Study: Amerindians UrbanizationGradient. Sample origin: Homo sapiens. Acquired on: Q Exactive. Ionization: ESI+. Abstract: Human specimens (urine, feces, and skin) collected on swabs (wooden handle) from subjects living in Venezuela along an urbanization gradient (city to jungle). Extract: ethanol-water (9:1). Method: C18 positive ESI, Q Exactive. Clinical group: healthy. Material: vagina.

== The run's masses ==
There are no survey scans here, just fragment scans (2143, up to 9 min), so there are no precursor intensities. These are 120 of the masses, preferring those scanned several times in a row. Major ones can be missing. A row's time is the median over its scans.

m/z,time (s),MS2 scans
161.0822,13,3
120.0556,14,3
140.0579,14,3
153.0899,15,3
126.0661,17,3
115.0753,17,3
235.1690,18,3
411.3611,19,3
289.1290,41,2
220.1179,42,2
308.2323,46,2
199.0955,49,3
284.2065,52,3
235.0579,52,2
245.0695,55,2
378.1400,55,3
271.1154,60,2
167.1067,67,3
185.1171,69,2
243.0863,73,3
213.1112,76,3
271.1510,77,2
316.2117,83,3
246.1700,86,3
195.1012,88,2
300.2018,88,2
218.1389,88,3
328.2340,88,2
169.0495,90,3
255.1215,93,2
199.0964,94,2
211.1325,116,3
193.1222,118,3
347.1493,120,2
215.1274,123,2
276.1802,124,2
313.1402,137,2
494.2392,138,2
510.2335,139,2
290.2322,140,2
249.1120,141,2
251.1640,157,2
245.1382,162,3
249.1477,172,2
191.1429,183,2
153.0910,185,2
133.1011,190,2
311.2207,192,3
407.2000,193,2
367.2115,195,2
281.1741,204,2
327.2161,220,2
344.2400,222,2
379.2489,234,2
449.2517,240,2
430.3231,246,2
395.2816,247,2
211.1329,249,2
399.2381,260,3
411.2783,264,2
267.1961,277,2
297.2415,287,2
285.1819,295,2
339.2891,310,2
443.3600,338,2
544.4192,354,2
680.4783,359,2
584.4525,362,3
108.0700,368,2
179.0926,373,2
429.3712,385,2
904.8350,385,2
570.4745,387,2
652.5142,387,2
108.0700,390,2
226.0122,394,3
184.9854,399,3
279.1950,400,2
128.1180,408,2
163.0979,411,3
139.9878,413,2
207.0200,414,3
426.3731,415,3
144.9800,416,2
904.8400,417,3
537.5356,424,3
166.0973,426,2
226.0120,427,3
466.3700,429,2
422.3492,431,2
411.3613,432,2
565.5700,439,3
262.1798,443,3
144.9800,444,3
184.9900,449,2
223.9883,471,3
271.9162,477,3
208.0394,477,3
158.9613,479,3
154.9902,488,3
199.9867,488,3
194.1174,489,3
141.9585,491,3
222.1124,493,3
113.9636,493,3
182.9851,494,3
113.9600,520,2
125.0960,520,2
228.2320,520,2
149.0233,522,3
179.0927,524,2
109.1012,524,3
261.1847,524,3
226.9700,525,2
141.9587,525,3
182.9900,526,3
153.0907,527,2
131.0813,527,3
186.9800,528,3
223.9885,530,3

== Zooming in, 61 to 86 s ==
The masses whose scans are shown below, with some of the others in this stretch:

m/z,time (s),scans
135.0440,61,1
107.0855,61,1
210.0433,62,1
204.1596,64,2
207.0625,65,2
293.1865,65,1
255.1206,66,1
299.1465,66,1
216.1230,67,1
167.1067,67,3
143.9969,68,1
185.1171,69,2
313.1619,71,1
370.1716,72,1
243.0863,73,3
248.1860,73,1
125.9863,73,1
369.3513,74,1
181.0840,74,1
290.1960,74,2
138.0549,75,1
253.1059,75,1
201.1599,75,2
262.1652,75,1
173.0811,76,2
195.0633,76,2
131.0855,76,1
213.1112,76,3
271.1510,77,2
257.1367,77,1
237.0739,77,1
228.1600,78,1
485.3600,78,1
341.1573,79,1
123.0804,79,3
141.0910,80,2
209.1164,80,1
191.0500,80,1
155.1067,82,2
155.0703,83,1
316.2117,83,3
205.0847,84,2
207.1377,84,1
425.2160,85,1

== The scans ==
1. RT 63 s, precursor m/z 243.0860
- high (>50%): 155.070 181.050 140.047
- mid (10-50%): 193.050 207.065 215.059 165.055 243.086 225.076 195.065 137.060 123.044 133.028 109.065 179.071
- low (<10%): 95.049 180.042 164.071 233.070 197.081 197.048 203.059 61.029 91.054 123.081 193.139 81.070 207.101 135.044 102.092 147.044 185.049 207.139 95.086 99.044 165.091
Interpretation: C11H15O6+; most likely C11H14O6 as [M+H]+. No structure assigned. Confidence 0.98.
Annotated peaks:
61.029: C2H5O2+ (loss of C9H10O4)
81.070: C6H9+ (loss of C5H6O6)
91.054: C7H7+ (loss of C4H8O6)
95.049: C6H7O+ (loss of C5H8O5)
95.086: C7H11+ (loss of C4H4O6)
99.044: C5H7O2+ (loss of C6H8O4)
109.065: C7H9O+ (loss of C4H6O5)
123.044: C7H7O2+ (loss of C4H8O4)
133.028: C8H5O2+
135.044: C8H7O2+ (loss of C3H8O4)
137.060: C8H9O2+ (loss of C3H6O4)
140.047: C7H8O3+•
147.044: C9H7O2+
155.070: C8H11O3+ (loss of C3H4O3)
165.055: C9H9O3+ (loss of C2H6O3)
165.091: C10H13O2+ (loss of CH2O4)
179.071: C10H11O3+ (loss of CH2O2 + H2O)
181.050: C9H9O4+ (loss of C2H6O2)
193.050: C10H9O4+
195.065: C10H11O4+ (loss of CH4O2)
197.081: C10H13O4+ (loss of CH2O2)
207.065: C11H11O4+ (loss of 2 H2O)
225.076: C11H13O5+ (loss of H2O)
243.086: C11H15O6+ precursor
Ranked candidates for C11H14O6 [M+H]+:
2,3-dihydroxy-1-(4-hydroxy-3,5-dimethoxyphenyl)propan-1-one, COc1cc(C(=O)C(O)CO)cc(OC)c1O: 48%
methyl 2-hydroxy-2-(4-hydroxy-3,5-dimethoxyphenyl)acetate, COC(=O)C(O)c1cc(OC)c(O)c(OC)c1: 4%
other: 48%

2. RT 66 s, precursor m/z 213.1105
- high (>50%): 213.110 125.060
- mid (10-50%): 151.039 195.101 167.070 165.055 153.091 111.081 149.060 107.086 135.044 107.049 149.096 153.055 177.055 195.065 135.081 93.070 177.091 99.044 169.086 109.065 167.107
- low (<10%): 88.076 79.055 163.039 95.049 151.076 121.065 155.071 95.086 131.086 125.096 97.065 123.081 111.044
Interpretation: Ion formula probably C9H18NaO4+. The call may need more than this one scan.

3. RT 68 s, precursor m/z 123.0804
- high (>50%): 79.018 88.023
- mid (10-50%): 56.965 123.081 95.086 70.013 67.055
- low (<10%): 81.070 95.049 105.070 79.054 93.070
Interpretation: C8H11O+; most likely C8H10O as [M+H]+. No structure assigned. Confidence 0.98.
Annotated peaks:
67.055: C5H7+ (loss of C3H4O)
79.018: C5H3O+ (loss of C3H8)
79.054: C6H7+ (loss of C2H4O)
81.070: C6H9+ (loss of C2H2O)
93.070: C7H9+ (loss of CH2O)
95.049: C6H7O+ (loss of C2H4)
95.086: C7H11+ (loss of CO)
105.070: C8H9+ (loss of H2O)

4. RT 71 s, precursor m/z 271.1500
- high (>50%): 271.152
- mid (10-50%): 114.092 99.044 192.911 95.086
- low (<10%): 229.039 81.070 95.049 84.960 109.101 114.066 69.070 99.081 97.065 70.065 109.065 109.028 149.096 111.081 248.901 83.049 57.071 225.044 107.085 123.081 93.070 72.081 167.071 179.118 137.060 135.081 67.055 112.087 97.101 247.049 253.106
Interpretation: By mass alone: 112.087 C5H10N3+, 109.101 C8H13+, 107.085 C8H11+, 99.081 C6H11O+, 97.101 C7H13+, 95.086 C7H11+, 93.070 C7H9+, 81.070 C6H9+, 72.081 C4H10N+, 70.065 C4H8N+, 69.070 C5H9+, 67.055 C5H7+, 57.071 C4H9+. Possible markers: 70.065 (proline immonium).

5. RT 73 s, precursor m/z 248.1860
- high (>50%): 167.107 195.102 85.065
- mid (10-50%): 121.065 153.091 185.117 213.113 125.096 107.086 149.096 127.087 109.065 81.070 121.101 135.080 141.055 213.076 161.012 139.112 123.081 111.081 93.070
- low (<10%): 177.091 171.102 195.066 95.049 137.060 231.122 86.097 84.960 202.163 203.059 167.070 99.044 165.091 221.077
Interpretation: C12H26NO4+; most likely C12H22O4 as [M+NH4]+. No structure assigned. Confidence 0.93.
Annotated peaks:
81.070: C6H9+
85.065: C5H9O+ (loss of C7H17NO3)
93.070: C7H9+
95.049: C6H7O+
99.044: C5H7O2+
107.086: C8H11+
109.065: C7H9O+
111.081: C7H11O+
121.065: C8H9O+
139.112: C9H15O+
149.096: C10H13O+
153.091: C9H13O2+
167.107: C10H15O2+
171.102: C9H15O3+
185.117: C10H17O3+

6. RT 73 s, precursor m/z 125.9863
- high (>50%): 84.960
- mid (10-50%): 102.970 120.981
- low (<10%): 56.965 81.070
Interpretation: Likely calcium adduct ion: CaC3H4NO2+. Confidence 0.65.

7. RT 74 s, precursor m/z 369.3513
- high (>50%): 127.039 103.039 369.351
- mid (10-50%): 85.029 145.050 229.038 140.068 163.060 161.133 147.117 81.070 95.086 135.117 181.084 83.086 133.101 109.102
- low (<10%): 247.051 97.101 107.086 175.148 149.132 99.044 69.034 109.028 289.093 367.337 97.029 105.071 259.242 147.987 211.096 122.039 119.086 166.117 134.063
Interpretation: By mass alone: 161.133 C12H17+, 149.132 C11H17+, 147.117 C11H15+, 135.117 C10H15+, 119.086 C9H11+, 109.102 C8H13+, 107.086 C8H11+, 105.071 C8H9+, 103.039 C4H7O3+, 99.044 C5H7O2+, 97.101 C7H13+, 97.029 C5H5O2+, 95.086 C7H11+, 85.029 C4H5O2+, 83.086 C6H11+, 81.070 C6H9+, 69.034 C4H5O+.

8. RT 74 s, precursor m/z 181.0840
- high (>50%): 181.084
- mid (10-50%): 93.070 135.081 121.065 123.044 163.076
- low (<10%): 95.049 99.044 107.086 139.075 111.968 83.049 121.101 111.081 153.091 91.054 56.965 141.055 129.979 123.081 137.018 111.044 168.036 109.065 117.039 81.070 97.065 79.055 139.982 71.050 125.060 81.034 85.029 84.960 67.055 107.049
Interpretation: Ion formula probably C8H14NaO3+. The call may need more than this one scan. Confidence 0.72.
Annotated peaks:
67.055: C5H7+ (loss of C3H7NaO3)
71.050: C4H7O+ (loss of C4H7NaO2)
79.055: C6H7+
81.034: C5H5O+
81.070: C6H9+ (loss of C2H5NaO3)
83.049: C5H7O+ (loss of C3H7NaO2)
85.029: C4H5O2+ (loss of C4H9NaO)
91.054: C7H7+
93.070: C7H9+
95.049: C6H7O+
97.065: C6H9O+ (loss of C2H5NaO2)
99.044: C5H7O2+ (loss of C3H7NaO)
107.049: C7H7O+
107.086: C8H11+
109.065: C7H9O+
111.044: C6H7O2+
111.081: C7H11O+ (loss of CH3NaO2)
121.065: C8H9O+
125.060: C7H9O2+
139.075: C8H11O2+
181.084: C8H14NaO3+ precursor

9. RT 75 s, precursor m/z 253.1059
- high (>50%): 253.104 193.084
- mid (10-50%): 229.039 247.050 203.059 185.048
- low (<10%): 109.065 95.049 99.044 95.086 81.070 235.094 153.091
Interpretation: Ion formula probably C11H18NaO5+. Confidence 0.74.
Annotated peaks:
81.070: C6H9+ (loss of C5H9NaO5)
95.049: C6H7O+ (loss of C5H11NaO4)
95.086: C7H11+ (loss of C4H7NaO5)
99.044: C5H7O2+ (loss of C6H11NaO3)
109.065: C7H9O+ (loss of C4H9NaO4)
153.091: C9H13O2+ (loss of C2H5NaO3)
193.084: C9H14NaO3+ (loss of C2H4O2)
235.094: C11H16NaO4+ (loss of H2O)
253.104: C11H18NaO5+ precursor

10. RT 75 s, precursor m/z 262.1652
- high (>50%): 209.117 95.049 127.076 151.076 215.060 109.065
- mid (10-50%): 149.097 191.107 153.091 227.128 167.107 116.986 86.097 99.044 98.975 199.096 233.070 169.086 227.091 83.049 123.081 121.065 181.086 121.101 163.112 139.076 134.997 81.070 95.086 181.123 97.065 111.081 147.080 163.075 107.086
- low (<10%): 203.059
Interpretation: The ion is C12H24NO5+. Confidence 0.99.
Annotated peaks:
81.070: C6H9+ (loss of C6H15NO5)
83.049: C5H7O+ (loss of C7H17NO4)
95.049: C6H7O+
95.086: C7H11+ (loss of C5H13NO5)
97.065: C6H9O+ (loss of C6H15NO4)
99.044: C5H7O2+ (loss of C7H17NO3)
107.086: C8H11+
109.065: C7H9O+
111.081: C7H11O+ (loss of C5H13NO4)
121.065: C8H9O+
127.076: C7H11O2+ (loss of C5H13NO3)
139.076: C8H11O2+
147.080: C10H11O+
149.097: C10H13O+
151.076: C9H11O2+
153.091: C9H13O2+
163.075: C10H11O2+
163.112: C11H15O+
167.107: C10H15O2+
169.086: C9H13O3+
181.086: C10H13O3+
181.123: C11H17O2+
191.107: C12H15O2+
199.096: C10H15O4+
209.117: C12H17O3+ (loss of 2 H2O + NH3)
227.128: C12H19O4+ (loss of H2O + NH3)

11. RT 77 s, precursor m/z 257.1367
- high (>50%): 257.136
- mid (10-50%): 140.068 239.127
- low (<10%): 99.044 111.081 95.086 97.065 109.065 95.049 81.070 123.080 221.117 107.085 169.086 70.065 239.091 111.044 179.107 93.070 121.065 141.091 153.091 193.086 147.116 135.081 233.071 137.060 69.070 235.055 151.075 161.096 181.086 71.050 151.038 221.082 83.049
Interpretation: Neutral losses: H2O to 239.127. By mass alone: 147.116 C11H15+, 121.065 C8H9O+, 107.085 C8H11+, 99.044 C5H7O2+, 95.086 C7H11+, 93.070 C7H9+, 83.049 C5H7O+, 81.070 C6H9+, 71.050 C4H7O+, 70.065 C4H8N+, 69.070 C5H9+. Possible markers: 70.065 (proline immonium).

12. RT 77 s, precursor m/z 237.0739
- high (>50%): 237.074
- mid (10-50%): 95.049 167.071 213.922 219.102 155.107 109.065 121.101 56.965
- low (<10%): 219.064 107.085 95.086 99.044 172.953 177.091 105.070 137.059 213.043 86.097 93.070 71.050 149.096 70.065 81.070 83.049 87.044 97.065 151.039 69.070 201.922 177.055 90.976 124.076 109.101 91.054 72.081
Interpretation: Neutral losses: H2O to 219.064. By mass alone: 109.101 C8H13+, 107.085 C8H11+, 105.070 C8H9+, 95.086 C7H11+, 93.070 C7H9+, 91.054 C7H7+, 87.044 C4H7O2+, 86.097 C5H12N+, 83.049 C5H7O+, 81.070 C6H9+, 72.081 C4H10N+, 71.050 C4H7O+, 70.065 C4H8N+, 69.070 C5H9+. Possible markers: 91.054 (benzyl or tropylium), 86.097 (leucine or isoleucine immonium), 70.065 (proline immonium).

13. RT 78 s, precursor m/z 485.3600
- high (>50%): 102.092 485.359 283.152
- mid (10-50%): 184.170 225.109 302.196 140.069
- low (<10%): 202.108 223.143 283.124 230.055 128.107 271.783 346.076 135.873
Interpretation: [M+H]+ of C26H48N2O6; a weak lead is CC1(C)CC(OC(=O)CCC(=O)OC2CC(C)(C)N(CCO)C(C)(C)C2)CC(C)(C)N1CCO or something close to it. Confidence 0.52.
Annotated peaks:
102.092: C5H12NO+
128.107: C7H14NO+
184.170: C11H22NO+
202.108: C9H16NO4+
223.143: C12H19N2O2+
225.109: C7H17N2O6+
302.196: C15H28NO5+ (loss of C11H21NO)
485.359: C26H49N2O6+ precursor
Ranked candidates for C26H48N2O6 [M+H]+:
CC1(C)CC(OC(=O)CCC(=O)OC2CC(C)(C)N(CCO)C(C)(C)C2)CC(C)(C)N1CCO: 39%
CCON1C(C)(C)CC(OC(=O)CCC(=O)OC2CC(C)(C)N(OCC)C(C)(C)C2)CC1(C)C: 6%
other: 55%

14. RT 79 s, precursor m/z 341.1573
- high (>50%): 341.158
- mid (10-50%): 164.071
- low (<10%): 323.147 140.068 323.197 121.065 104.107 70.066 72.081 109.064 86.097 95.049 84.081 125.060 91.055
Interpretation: Neutral losses: H2O to 323.147. By mass alone: 125.060 C7H9O2+, 104.107 C5H14NO+, 91.055 C7H7+, 86.097 C5H12N+, 84.081 C5H10N+, 72.081 C4H10N+, 70.066 C4H8N+. Possible markers: 104.107 (choline), 70.066 (proline immonium).

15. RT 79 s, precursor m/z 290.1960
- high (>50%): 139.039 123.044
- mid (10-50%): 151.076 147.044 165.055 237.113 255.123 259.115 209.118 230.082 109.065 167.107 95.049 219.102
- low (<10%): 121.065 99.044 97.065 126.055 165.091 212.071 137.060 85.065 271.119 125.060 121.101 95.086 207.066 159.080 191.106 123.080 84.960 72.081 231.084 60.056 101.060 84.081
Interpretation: Ion formula probably C14H28NO5+. The call may need more than this one scan. Confidence 0.57.
Annotated peaks:
85.065: C5H9O+
95.049: C6H7O+
95.086: C7H11+ (loss of C7H17NO5)
97.065: C6H9O+ (loss of C8H19NO4)
99.044: C5H7O2+ (loss of C9H21NO3)
101.060: C5H9O2+ (loss of C9H19NO3)
109.065: C7H9O+
121.065: C8H9O+
123.044: C7H7O2+
125.060: C7H9O2+
137.060: C8H9O2+
139.039: C7H7O3+
147.044: C9H7O2+
151.076: C9H11O2+
159.080: C11H11O+
191.106: C12H15O2+
209.118: C12H17O3+

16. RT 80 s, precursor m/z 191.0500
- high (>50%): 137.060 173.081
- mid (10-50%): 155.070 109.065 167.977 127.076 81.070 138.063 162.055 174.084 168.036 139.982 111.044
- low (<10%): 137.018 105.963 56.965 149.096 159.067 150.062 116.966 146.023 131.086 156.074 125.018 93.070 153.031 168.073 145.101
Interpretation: By mass alone: 111.044 C6H7O2+.

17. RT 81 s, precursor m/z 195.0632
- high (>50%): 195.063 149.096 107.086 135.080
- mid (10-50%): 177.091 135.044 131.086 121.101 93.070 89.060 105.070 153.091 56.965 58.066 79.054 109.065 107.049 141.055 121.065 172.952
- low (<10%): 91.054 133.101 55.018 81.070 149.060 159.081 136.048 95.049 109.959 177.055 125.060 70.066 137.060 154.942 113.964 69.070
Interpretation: Ion formula probably C8H12NaO4+. This scan alone may not settle the call.

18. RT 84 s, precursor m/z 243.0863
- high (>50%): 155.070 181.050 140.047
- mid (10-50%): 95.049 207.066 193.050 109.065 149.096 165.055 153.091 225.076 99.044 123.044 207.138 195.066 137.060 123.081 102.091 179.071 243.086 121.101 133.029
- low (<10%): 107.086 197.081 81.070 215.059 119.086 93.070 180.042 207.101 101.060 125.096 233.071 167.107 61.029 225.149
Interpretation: Tentatively 2,3-dihydroxy-1-(4-hydroxy-3,5-dimethoxyphenyl)propan-1-one, COc1cc(C(=O)C(O)CO)cc(OC)c1O (C11H14O6, [M+H]+). Confidence 0.60.
Annotated peaks:
61.029: C2H5O2+ (loss of C9H10O4)
81.070: C6H9+ (loss of C5H6O6)
93.070: C7H9+ (loss of C4H6O6)
95.049: C6H7O+ (loss of C5H8O5)
99.044: C5H7O2+ (loss of C6H8O4)
101.060: C5H9O2+ (loss of C6H6O4)
107.086: C8H11+ (loss of C3H4O6)
109.065: C7H9O+ (loss of C4H6O5)
119.086: C9H11+ (loss of C2H4O6)
123.044: C7H7O2+ (loss of C4H8O4)
133.029: C8H5O2+
137.060: C8H9O2+ (loss of C3H6O4)
140.047: C7H8O3+•
153.091: C9H13O2+ (loss of C2H2O4)
155.070: C8H11O3+ (loss of C3H4O3)
165.055: C9H9O3+ (loss of C2H6O3)
179.071: C10H11O3+ (loss of CH2O2 + H2O)
181.050: C9H9O4+ (loss of C2H6O2)
193.050: C10H9O4+
195.066: C10H11O4+ (loss of CH4O2)
197.081: C10H13O4+ (loss of CH2O2)
207.066: C11H11O4+ (loss of 2 H2O)
225.076: C11H13O5+ (loss of H2O)
243.086: C11H15O6+ precursor
Ranked candidates for C11H14O6 [M+H]+:
2,3-dihydroxy-1-(4-hydroxy-3,5-dimethoxyphenyl)propan-1-one, COc1cc(C(=O)C(O)CO)cc(OC)c1O: 60%
methyl 2-hydroxy-2-(4-hydroxy-3,5-dimethoxyphenyl)acetate, COC(=O)C(O)c1cc(OC)c(O)c(OC)c1: 3%
other: 37%

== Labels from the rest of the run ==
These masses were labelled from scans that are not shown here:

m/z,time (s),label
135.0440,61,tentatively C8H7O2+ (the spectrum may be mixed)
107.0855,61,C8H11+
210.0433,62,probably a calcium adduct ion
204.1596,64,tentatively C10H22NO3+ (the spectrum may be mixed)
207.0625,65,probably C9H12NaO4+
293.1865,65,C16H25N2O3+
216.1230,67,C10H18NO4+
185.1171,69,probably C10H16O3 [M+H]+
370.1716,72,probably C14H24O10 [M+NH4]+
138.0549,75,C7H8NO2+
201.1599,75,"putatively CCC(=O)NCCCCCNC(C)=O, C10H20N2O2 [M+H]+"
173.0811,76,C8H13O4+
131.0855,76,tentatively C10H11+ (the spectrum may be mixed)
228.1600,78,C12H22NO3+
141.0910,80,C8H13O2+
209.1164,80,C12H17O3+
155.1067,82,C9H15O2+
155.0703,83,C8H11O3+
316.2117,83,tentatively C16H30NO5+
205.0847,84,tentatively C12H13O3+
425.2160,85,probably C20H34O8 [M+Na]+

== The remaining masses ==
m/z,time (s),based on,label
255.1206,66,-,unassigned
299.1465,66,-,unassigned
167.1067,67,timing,probably [M+H-H2O]+ of the molecule that gives 185.1171 (C10H16O3)
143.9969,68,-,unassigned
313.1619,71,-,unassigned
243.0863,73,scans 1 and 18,"tentatively 2,3-dihydroxy-1-(4-hydroxy-3,5-dimethoxyphenyl)propan-1-one, C11H14O6 [M+H]+"
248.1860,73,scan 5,probably C12H22O4 [M+NH4]+
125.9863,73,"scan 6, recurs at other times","probably a calcium adduct ion (perhaps background, or a peak's tail)"
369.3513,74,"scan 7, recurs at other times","unassigned (perhaps background, or a peak's tail)"
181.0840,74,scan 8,tentatively C8H14NaO3+
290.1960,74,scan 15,tentatively C14H28NO5+
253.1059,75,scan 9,tentatively C11H18NaO5+
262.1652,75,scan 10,C12H24NO5+
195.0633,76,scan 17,tentatively C8H12NaO4+
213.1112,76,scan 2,tentatively C9H18NaO4+
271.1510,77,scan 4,unassigned
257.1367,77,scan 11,unassigned
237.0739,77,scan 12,unassigned
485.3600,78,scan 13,"tentatively CC1(C)CC(OC(=O)CCC(=O)OC2CC(C)(C)N(CCO)C(C)(C)C2)CC(C)(C)N1CCO or an isomer, C26H48N2O6 [M+H]+, usually a lab contaminant"
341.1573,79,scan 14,unassigned
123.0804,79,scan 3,probably C8H10O [M+H]+
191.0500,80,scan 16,unassigned
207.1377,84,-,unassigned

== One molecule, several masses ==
- At 69 s, 2 masses probably come from one molecule, C10H16O3: 185.1171 [M+H]+ and 167.1067 [M+H-H2O]+.